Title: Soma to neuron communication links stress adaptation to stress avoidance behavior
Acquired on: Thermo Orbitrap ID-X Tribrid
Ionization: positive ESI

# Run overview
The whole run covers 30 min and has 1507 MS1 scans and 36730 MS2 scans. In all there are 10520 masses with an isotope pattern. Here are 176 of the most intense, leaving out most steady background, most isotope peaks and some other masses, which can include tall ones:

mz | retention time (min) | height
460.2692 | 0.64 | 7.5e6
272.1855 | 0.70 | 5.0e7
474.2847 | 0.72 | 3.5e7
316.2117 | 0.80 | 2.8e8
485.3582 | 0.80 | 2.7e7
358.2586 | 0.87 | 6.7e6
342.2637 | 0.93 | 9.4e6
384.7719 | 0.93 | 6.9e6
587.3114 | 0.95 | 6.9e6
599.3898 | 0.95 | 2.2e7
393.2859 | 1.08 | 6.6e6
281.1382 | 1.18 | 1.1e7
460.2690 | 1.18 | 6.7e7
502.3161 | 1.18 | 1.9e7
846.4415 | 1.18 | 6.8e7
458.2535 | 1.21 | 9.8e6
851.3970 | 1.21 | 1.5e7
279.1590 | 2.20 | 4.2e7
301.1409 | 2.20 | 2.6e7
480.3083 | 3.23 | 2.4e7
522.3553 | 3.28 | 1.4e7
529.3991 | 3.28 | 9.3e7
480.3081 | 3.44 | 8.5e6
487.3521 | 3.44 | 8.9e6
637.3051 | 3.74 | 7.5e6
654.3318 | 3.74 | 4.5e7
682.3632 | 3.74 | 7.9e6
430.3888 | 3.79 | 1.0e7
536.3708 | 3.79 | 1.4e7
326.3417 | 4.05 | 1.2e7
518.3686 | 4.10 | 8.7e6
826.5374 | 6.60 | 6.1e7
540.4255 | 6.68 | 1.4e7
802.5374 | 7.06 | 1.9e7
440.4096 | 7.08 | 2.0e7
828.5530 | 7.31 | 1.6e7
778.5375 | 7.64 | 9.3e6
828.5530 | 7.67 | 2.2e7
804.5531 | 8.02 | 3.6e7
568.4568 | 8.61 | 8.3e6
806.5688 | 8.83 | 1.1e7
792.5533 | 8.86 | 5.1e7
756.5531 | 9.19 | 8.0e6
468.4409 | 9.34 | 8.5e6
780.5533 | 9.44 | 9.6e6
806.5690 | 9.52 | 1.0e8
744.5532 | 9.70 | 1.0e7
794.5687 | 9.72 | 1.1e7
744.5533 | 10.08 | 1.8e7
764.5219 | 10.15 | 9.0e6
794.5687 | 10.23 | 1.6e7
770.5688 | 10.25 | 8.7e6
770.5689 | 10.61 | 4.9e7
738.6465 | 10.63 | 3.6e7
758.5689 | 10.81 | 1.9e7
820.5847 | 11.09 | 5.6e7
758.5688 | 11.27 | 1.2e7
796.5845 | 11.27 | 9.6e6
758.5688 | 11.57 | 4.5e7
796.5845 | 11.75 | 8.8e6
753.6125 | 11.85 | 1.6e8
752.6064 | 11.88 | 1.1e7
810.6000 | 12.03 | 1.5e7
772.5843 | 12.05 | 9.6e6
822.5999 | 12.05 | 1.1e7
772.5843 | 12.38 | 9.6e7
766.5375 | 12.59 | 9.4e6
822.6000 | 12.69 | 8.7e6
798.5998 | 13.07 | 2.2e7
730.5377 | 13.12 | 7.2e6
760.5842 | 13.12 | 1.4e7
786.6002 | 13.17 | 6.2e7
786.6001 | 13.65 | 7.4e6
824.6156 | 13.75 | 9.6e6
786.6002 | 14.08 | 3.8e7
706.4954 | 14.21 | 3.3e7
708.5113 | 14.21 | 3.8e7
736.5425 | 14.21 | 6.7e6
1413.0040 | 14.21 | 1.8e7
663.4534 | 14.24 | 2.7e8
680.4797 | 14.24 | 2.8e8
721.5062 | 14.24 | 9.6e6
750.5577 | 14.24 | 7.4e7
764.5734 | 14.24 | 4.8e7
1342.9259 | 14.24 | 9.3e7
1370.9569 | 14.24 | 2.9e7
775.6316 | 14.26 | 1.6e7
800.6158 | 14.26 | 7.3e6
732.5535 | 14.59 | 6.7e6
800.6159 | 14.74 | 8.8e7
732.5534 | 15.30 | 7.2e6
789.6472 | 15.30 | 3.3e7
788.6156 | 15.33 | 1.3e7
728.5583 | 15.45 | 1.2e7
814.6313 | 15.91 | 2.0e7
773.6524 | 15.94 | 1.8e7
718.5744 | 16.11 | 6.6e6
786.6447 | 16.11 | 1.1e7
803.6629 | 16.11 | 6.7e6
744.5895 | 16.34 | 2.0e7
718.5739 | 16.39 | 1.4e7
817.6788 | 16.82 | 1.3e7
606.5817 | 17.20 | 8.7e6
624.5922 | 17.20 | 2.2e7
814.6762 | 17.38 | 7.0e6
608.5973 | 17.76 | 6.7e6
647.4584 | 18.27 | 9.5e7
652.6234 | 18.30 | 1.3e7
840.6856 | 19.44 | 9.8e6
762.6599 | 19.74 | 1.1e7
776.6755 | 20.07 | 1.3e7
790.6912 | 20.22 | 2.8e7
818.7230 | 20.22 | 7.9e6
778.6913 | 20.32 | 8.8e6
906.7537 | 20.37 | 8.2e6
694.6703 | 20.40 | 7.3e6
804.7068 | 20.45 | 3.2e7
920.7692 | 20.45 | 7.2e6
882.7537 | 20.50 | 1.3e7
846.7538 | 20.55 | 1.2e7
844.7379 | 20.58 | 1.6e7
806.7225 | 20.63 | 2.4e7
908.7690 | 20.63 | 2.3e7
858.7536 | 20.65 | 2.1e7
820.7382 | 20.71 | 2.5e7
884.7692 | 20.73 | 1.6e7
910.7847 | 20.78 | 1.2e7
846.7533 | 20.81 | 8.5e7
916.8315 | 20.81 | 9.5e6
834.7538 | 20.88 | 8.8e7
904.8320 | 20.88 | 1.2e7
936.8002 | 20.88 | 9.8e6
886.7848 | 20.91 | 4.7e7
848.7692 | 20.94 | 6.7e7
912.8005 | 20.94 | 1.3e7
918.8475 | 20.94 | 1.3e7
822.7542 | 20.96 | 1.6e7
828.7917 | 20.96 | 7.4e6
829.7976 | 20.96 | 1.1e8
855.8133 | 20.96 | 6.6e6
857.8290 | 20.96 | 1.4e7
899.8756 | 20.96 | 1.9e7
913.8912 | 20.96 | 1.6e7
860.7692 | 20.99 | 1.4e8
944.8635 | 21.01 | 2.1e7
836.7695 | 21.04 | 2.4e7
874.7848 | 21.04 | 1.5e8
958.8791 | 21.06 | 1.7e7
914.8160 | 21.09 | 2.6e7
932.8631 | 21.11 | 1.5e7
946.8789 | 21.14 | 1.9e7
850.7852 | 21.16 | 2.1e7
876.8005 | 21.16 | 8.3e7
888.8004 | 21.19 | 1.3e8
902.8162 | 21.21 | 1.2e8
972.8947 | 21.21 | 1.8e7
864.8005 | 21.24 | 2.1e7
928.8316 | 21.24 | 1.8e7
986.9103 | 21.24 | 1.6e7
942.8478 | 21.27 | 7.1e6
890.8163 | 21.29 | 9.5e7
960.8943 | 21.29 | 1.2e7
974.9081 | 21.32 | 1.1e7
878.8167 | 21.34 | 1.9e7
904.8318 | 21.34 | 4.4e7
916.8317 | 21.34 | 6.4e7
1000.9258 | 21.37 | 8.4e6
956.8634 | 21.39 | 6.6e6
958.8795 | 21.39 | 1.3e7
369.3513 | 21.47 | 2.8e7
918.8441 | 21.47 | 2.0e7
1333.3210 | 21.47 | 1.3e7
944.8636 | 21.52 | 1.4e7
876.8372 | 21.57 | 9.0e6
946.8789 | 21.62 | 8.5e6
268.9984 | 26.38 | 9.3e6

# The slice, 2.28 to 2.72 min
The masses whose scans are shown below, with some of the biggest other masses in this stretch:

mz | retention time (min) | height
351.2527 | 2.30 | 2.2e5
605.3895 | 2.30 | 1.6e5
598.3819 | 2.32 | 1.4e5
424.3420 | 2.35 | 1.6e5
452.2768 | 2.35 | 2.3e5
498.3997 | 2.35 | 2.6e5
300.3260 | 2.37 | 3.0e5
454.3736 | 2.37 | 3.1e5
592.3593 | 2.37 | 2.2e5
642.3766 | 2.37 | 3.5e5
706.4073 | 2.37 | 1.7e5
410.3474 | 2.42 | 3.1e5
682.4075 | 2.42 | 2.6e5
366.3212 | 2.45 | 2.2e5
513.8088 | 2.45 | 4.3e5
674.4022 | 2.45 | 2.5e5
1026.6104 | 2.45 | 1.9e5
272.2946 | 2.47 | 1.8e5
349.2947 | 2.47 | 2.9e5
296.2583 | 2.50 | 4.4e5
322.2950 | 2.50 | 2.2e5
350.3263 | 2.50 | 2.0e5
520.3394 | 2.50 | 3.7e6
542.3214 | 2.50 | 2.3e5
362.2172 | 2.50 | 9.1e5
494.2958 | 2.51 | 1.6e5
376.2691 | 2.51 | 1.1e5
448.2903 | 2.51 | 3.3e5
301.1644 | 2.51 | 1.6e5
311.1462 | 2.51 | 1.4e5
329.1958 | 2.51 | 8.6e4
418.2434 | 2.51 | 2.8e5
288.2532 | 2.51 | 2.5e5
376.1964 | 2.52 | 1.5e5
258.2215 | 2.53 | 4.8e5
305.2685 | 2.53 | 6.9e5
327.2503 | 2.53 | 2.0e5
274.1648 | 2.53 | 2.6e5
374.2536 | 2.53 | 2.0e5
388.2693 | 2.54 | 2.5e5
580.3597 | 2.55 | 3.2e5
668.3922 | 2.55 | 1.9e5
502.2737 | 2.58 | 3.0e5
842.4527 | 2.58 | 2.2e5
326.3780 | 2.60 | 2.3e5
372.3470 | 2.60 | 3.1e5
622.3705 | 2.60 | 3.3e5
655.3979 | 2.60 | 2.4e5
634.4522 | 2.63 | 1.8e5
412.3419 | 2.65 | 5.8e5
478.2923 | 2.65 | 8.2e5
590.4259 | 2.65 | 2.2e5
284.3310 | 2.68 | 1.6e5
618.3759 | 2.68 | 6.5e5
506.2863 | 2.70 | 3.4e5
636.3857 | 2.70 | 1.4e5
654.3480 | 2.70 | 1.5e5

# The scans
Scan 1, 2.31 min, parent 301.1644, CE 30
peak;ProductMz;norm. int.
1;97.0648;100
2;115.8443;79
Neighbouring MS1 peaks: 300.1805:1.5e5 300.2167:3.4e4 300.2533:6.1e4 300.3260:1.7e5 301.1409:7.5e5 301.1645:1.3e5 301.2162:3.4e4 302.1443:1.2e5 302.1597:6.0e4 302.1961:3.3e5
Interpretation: Best ion formula, uncertain: C15H25O6+. This ion alone may not settle the call. Estimated probability 0.85. The spectrum may be mixed.
Annotated peaks:
m/z 97.0648 C6H9O+

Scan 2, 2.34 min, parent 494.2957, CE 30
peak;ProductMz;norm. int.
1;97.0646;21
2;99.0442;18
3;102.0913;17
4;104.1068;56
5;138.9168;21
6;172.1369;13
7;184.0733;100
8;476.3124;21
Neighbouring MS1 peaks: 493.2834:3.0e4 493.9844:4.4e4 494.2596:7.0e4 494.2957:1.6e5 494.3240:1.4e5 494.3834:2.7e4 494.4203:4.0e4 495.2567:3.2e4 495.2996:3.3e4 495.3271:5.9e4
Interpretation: Low-mass fragments fit 104.1068 C5H14NO+, 102.0913 C5H12NO+, 99.0442 C5H7O2+, 97.0646 C6H9O+. Often a marker: 104.1068 (choline); isomers are possible. The spectrum may be mixed.

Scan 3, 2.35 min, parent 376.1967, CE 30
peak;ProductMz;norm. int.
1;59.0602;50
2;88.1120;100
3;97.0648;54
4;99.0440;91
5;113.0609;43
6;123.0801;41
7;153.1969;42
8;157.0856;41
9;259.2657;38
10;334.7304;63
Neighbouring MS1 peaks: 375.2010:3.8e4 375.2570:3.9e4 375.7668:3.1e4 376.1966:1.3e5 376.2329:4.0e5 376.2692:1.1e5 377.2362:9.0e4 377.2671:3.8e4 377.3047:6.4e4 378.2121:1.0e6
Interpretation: Best ion formula, uncertain: C17H30NO8+. Estimated probability 0.62. The spectrum may be mixed.
Annotated peaks:
m/z 157.0856 C8H13O3+
m/z 123.0801 C8H11O+
m/z 99.0440 C5H7O2+
m/z 97.0648 C6H9O+
m/z 88.1120 C5H14N+

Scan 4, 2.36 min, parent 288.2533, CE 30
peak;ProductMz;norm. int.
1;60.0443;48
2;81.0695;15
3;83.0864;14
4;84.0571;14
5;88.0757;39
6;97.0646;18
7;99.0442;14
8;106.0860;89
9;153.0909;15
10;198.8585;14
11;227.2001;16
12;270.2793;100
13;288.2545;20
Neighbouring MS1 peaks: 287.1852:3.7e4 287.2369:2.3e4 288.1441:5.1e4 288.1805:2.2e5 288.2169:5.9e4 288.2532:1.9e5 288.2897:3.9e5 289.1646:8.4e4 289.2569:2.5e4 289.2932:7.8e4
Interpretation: The ion is C16H34NO3+. Estimated probability 0.99. The spectrum may be mixed.
Annotated peaks:
m/z 288.2545 precursor
m/z 227.2001 C14H27O2+ (loss of C2H7NO)
m/z 153.0909 C9H13O2+
m/z 106.0860 C4H12NO2+
m/z 99.0442 C5H7O2+
m/z 97.0646 C6H9O+
m/z 88.0757 C4H10NO+
m/z 81.0695 C6H9+
m/z 60.0443 C2H6NO+

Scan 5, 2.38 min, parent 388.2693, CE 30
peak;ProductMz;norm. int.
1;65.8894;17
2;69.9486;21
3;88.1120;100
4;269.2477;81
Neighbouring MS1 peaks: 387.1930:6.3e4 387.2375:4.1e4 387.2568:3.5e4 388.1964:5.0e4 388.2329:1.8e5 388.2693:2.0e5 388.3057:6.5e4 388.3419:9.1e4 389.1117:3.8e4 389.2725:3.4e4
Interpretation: Best ion formula, uncertain: C20H38NO6+. A better scan would help confirm this. Estimated probability 0.69. The spectrum may be mixed.
Annotated peaks:
m/z 269.2477 C17H33O2+
m/z 88.1120 C5H14N+

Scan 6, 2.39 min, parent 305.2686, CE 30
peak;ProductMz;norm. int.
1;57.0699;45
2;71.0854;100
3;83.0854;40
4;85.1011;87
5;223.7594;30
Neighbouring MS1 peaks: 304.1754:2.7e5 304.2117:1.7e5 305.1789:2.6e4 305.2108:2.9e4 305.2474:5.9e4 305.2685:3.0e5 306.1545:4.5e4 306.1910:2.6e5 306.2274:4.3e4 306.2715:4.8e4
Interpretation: Ion C17H37O4+, likely [M+H]+ of C17H36O4; structure open. Estimated probability 0.95.
Annotated peaks:
m/z 85.1011 C6H13+
m/z 83.0854 C6H11+
m/z 71.0854 C5H11+
m/z 57.0699 C4H9+

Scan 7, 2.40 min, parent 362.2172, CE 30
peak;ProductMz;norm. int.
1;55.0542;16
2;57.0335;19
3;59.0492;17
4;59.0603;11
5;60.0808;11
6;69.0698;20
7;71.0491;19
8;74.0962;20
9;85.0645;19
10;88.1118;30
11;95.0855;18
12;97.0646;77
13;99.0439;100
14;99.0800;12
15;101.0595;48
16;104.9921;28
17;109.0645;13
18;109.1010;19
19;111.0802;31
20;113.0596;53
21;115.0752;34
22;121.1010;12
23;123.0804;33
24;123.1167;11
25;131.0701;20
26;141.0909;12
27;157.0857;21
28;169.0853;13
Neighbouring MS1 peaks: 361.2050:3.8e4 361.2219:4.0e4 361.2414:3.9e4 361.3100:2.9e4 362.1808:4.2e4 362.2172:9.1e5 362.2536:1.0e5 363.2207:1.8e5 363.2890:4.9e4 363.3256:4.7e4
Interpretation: The ion is C17H32NO7+. Estimated probability 0.97.
Annotated peaks:
m/z 169.0853 C9H13O3+
m/z 157.0857 C8H13O3+
m/z 141.0909 C8H13O2+
m/z 131.0701 C6H11O3+
m/z 123.1167 C9H15+
m/z 123.0804 C8H11O+
m/z 121.1010 C9H13+
m/z 115.0752 C6H11O2+
m/z 113.0596 C6H9O2+
m/z 111.0802 C7H11O+
m/z 109.1010 C8H13+
m/z 109.0645 C7H9O+
m/z 101.0595 C5H9O2+
m/z 99.0800 C6H11O+
m/z 99.0439 C5H7O2+
m/z 97.0646 C6H9O+
m/z 95.0855 C7H11+
m/z 85.0645 C5H9O+
m/z 71.0491 C4H7O+
m/z 69.0698 C5H9+
m/z 59.0492 C3H7O+
m/z 57.0335 C3H5O+
m/z 55.0542 C4H7+

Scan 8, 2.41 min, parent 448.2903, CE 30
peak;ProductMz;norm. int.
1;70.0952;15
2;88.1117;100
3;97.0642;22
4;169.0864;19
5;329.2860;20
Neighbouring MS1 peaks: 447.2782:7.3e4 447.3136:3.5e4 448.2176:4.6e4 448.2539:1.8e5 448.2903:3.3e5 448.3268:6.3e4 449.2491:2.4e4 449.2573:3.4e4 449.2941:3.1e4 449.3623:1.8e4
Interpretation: Low-mass fragments fit 97.0642 C6H9O+, 88.1117 C5H14N+.

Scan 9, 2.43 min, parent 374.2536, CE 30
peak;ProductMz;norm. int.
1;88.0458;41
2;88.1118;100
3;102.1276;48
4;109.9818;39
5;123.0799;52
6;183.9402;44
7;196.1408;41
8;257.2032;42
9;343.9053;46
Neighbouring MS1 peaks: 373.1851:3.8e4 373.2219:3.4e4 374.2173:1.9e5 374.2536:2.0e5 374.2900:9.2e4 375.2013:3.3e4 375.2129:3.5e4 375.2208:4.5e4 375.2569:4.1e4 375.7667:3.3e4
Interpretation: Best ion formula, uncertain: C19H36NO6+. A better scan would help confirm this. Much of the strong signal is not assigned to this ion. The spectrum may be mixed.

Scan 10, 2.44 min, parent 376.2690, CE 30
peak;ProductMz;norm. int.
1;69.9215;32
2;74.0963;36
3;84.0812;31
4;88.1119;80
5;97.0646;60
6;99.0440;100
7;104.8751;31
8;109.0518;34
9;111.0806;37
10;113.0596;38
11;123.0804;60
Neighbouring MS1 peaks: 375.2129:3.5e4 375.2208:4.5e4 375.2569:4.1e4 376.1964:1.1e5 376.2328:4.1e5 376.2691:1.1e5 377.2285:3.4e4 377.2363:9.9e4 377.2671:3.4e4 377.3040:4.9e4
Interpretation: Best ion formula, uncertain: C19H38NO6+. A better scan would help confirm this. Estimated probability 0.72. The spectrum may be mixed.
Annotated peaks:
m/z 123.0804 C8H11O+
m/z 113.0596 C6H9O2+
m/z 111.0806 C7H11O+
m/z 109.0518 C6H7NO+•
m/z 99.0440 C5H7O2+
m/z 97.0646 C6H9O+
m/z 88.1119 C5H14N+
m/z 84.0812 C5H10N+
m/z 74.0963 C4H12N+

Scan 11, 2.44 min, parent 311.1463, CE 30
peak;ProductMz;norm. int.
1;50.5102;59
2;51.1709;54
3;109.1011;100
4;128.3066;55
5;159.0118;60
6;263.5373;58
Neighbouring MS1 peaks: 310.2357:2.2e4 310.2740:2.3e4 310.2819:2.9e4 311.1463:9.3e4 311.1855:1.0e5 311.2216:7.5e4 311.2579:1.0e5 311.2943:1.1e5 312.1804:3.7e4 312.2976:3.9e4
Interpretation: The ion is C14H24NaO6+. This ion alone may not settle the call. Much of the strong signal is not assigned to this ion. The spectrum may be mixed.

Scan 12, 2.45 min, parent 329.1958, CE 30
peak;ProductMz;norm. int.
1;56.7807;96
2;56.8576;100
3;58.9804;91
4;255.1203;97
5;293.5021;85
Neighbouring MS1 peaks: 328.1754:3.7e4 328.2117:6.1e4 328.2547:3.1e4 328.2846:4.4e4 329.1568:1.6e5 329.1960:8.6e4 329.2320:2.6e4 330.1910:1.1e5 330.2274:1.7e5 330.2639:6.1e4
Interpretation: Best ion formula, uncertain: C17H29O6+. This ion alone may not settle the call. Much of the strong signal is not assigned to this ion. The spectrum may be mixed.

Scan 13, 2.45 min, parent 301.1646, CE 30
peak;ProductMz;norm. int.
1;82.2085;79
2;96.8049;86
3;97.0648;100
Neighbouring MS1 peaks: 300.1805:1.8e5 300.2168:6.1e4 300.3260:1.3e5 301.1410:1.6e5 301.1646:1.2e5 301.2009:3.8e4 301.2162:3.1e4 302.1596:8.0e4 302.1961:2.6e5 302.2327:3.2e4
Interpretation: Best ion formula, uncertain: C15H25O6+. This ion alone may not settle the call. The spectrum may be mixed.

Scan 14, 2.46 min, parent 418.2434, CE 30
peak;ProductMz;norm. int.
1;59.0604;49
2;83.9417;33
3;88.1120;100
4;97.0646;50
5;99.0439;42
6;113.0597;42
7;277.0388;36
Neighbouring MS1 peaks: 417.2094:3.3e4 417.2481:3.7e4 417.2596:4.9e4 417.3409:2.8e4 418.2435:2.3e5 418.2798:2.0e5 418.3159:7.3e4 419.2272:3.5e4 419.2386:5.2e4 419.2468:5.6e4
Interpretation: Best ion formula, uncertain: C20H36NO8+. A better scan would help confirm this. Estimated probability 0.71. The spectrum may be mixed.
Annotated peaks:
m/z 113.0597 C6H9O2+
m/z 99.0439 C5H7O2+
m/z 97.0646 C6H9O+
m/z 88.1120 C5H14N+

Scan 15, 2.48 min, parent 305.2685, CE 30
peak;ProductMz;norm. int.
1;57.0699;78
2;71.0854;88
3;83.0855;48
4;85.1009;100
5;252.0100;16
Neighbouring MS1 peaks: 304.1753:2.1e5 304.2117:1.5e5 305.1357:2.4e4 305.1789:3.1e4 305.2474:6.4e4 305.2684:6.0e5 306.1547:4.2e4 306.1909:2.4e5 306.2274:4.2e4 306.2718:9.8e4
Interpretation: Ion C17H37O4+, likely [M+H]+ of C17H36O4; structure open. Estimated probability 0.95.
Annotated peaks:
m/z 85.1009 C6H13+
m/z 83.0855 C6H11+
m/z 71.0854 C5H11+
m/z 57.0699 C4H9+

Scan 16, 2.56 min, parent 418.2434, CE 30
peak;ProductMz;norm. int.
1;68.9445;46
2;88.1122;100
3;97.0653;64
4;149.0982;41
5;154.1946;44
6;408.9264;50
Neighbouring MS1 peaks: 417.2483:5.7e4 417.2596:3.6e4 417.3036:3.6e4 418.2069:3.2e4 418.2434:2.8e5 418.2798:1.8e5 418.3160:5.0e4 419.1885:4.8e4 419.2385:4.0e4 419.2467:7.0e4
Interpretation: Best ion formula, uncertain: C20H36NO8+. A better scan would help confirm this. Much of the strong signal is not assigned to this ion. The spectrum may be mixed.

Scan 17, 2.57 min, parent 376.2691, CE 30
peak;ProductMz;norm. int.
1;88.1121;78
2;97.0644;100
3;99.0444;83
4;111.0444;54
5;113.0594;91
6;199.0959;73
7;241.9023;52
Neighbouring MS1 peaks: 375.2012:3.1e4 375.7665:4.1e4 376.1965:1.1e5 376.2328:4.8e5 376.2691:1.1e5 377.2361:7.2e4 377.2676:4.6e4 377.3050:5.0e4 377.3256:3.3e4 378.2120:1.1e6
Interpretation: Best ion formula, uncertain: C19H38NO6+. Estimated probability 0.68. The spectrum may be mixed.
Annotated peaks:
m/z 199.0959 C10H15O4+
m/z 113.0594 C6H9O2+
m/z 111.0444 C6H7O2+
m/z 99.0444 C5H7O2+
m/z 97.0644 C6H9O+
m/z 88.1121 C5H14N+

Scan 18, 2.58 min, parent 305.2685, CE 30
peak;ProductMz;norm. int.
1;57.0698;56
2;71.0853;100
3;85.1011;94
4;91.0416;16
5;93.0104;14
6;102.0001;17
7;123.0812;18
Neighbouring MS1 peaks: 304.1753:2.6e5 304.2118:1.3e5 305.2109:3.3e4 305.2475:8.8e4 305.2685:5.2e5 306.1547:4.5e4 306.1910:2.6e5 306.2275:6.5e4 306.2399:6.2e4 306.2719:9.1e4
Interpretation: Ion C17H37O4+, likely [M+H]+ of C17H36O4; structure open. Estimated probability 0.78.
Annotated peaks:
m/z 123.0812 C8H11O+
m/z 85.1011 C6H13+
m/z 71.0853 C5H11+
m/z 57.0698 C4H9+
Structure candidates for C17H36O4 [M+H]+, most likely first:
2-[2-(2-undecoxyethoxy)ethoxy]ethanol, CCCCCCCCCCCOCCOCCOCCO: 13%
2-[2-[2-(8-methyldecoxy)ethoxy]ethoxy]ethanol, CCC(C)CCCCCCCOCCOCCOCCO: 7%
not listed: 80%

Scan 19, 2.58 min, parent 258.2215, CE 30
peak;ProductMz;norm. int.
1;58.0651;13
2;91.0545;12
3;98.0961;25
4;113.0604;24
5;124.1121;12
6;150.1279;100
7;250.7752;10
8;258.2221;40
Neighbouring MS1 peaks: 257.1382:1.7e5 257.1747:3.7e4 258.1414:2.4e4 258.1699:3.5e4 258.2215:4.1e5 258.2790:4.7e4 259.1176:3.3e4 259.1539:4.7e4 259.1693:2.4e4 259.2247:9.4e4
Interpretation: Best ion formula, uncertain: C18H28N+. Estimated probability 0.72.
Annotated peaks:
m/z 258.2221 precursor
m/z 150.1279 C10H16N+
m/z 124.1121 C8H14N+
m/z 98.0961 C6H12N+
m/z 91.0545 C7H7+
m/z 58.0651 C3H8N+

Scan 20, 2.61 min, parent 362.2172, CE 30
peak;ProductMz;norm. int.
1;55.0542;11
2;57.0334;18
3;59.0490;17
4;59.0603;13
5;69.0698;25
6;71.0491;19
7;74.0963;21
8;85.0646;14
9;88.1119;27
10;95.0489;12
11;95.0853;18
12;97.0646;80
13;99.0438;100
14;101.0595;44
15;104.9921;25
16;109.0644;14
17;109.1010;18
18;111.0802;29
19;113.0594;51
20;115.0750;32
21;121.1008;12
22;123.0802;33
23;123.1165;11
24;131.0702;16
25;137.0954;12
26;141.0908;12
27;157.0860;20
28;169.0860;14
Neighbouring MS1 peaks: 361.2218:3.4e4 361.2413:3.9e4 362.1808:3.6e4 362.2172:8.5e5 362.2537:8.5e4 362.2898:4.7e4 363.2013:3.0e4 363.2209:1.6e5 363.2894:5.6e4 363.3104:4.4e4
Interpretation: The ion is C17H32NO7+. Estimated probability 0.97.
Annotated peaks:
m/z 169.0860 C9H13O3+
m/z 157.0860 C8H13O3+
m/z 141.0908 C8H13O2+
m/z 137.0954 C9H13O+
m/z 131.0702 C6H11O3+
m/z 123.1165 C9H15+
m/z 123.0802 C8H11O+
m/z 121.1008 C9H13+
m/z 115.0750 C6H11O2+
m/z 113.0594 C6H9O2+
m/z 111.0802 C7H11O+
m/z 109.1010 C8H13+
m/z 109.0644 C7H9O+
m/z 101.0595 C5H9O2+
m/z 99.0438 C5H7O2+
m/z 97.0646 C6H9O+
m/z 95.0853 C7H11+
m/z 95.0489 C6H7O+
m/z 85.0646 C5H9O+
m/z 71.0491 C4H7O+
m/z 69.0698 C5H9+
m/z 59.0490 C3H7O+
m/z 57.0334 C3H5O+
m/z 55.0542 C4H7+

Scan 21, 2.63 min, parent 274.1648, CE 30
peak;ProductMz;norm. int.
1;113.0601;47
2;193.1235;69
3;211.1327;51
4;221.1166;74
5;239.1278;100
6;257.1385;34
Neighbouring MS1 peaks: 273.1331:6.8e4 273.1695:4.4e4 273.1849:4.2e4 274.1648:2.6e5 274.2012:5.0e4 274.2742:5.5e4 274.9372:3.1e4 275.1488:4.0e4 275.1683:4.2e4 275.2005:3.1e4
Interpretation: Ion C13H24NO5+, likely [M+NH4]+ of C13H20O5; structure open. Estimated probability 0.99.
Annotated peaks:
m/z 257.1385 C13H21O5+ (loss of NH3)
m/z 239.1278 C13H19O4+ (loss of H2O + NH3)
m/z 221.1166 C13H17O3+ (loss of 2 H2O + NH3)
m/z 211.1327 C12H19O3+ (loss of CH5NO2)
m/z 113.0601 C6H9O2+

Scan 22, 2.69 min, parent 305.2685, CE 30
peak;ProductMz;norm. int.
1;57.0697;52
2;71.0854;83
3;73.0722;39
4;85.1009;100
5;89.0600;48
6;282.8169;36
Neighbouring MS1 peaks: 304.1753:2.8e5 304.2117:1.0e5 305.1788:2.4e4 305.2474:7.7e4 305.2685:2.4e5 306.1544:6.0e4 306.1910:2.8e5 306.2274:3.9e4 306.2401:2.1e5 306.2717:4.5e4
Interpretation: Ion C17H37O4+, likely [M+H]+ of C17H36O4; structure open. Estimated probability 0.96.
Annotated peaks:
m/z 85.1009 C6H13+
m/z 71.0854 C5H11+
m/z 57.0697 C4H9+
Structure candidates for C17H36O4 [M+H]+, most likely first:
2-[2-(2-undecoxyethoxy)ethoxy]ethanol, CCCCCCCCCCCOCCOCCOCCO: 17%
2-[2-[2-(8-methyldecoxy)ethoxy]ethoxy]ethanol, CCC(C)CCCCCCCOCCOCCOCCO: 13%
not listed: 70%

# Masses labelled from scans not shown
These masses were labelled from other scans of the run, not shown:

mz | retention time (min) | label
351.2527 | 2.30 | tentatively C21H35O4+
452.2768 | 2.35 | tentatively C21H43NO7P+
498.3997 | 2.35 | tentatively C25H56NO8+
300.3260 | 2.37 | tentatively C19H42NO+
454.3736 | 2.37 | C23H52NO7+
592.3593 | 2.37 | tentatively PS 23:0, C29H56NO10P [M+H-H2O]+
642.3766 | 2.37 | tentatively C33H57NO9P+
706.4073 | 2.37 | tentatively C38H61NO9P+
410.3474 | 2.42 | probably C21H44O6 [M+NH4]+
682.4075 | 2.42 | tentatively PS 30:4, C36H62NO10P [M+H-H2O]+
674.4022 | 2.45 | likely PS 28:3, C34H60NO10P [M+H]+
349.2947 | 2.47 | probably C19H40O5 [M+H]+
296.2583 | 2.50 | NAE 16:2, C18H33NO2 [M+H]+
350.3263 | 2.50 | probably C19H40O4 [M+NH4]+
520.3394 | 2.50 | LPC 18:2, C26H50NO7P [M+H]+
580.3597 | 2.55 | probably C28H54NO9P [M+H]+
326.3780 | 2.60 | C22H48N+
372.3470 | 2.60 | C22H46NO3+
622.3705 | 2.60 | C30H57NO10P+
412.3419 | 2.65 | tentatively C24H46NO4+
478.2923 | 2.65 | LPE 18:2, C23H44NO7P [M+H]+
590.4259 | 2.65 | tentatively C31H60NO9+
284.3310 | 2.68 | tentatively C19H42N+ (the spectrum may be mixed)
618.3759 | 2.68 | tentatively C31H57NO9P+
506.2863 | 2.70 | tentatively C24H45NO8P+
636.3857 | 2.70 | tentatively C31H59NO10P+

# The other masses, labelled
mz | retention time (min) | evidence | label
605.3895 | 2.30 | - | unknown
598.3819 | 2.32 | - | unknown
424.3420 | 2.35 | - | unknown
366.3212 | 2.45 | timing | probably [M+NH4]+ of the molecule that gives 349.2947 (C19H40O5)
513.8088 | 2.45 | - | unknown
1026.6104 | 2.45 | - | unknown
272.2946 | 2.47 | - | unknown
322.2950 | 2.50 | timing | probably [M+NH4]+ of the molecule that gives 305.2685 (C17H36O4)
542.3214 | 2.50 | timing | probably [M+Na]+ of the molecule that gives 520.3394 (LPC 18:2)
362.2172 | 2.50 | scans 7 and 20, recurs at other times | C17H32NO7+ (perhaps background, or a peak's tail)
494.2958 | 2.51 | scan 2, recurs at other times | unknown (perhaps background, or a peak's tail)
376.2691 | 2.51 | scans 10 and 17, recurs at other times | tentatively C19H38NO6+ (the spectrum may be mixed) (perhaps background, or a peak's tail)
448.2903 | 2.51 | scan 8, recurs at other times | unknown (perhaps background, or a peak's tail)
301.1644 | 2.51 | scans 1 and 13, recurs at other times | tentatively C15H25O6+ (the spectrum may be mixed) (perhaps background, or a peak's tail)
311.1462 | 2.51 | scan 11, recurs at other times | probably C14H24NaO6+ (the spectrum may be mixed) (perhaps background, or a peak's tail)
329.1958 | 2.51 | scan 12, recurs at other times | tentatively C17H29O6+ (the spectrum may be mixed) (perhaps background, or a peak's tail)
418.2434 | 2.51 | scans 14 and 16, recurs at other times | tentatively C20H36NO8+ (the spectrum may be mixed) (perhaps background, or a peak's tail)
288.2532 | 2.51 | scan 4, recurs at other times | C16H34NO3+ (the spectrum may be mixed) (perhaps background, or a peak's tail)
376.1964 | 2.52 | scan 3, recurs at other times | tentatively C17H30NO8+ (the spectrum may be mixed) (perhaps background, or a peak's tail)
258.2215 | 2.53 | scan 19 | tentatively C18H28N+
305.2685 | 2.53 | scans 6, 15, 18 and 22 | probably C17H36O4 [M+H]+
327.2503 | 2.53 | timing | probably [M+Na]+ of the molecule that gives 305.2685 (C17H36O4)
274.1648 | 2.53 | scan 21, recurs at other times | probably C13H20O5 [M+NH4]+ (perhaps background, or a peak's tail)
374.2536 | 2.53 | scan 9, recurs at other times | tentatively C19H36NO6+ (the spectrum may be mixed) (perhaps background, or a peak's tail)
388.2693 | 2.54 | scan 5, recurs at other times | tentatively C20H38NO6+ (the spectrum may be mixed) (perhaps background, or a peak's tail)
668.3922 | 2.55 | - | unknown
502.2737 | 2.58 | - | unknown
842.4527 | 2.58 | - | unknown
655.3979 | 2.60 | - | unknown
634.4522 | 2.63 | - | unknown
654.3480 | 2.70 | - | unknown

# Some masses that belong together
- At 2.47 min, 2 masses probably come from one molecule, C19H40O5: 349.2947 [M+H]+ and 366.3212 [M+NH4]+.
- At 2.50 min, 2 masses probably come from one molecule, LPC 18:2 (C26H50NO7P): 520.3394 [M+H]+ and 542.3214 [M+Na]+.
- At 2.53 min, 3 masses probably come from one molecule, C17H36O4: 305.2685 [M+H]+, 327.2503 [M+Na]+ and 322.2950 [M+NH4]+.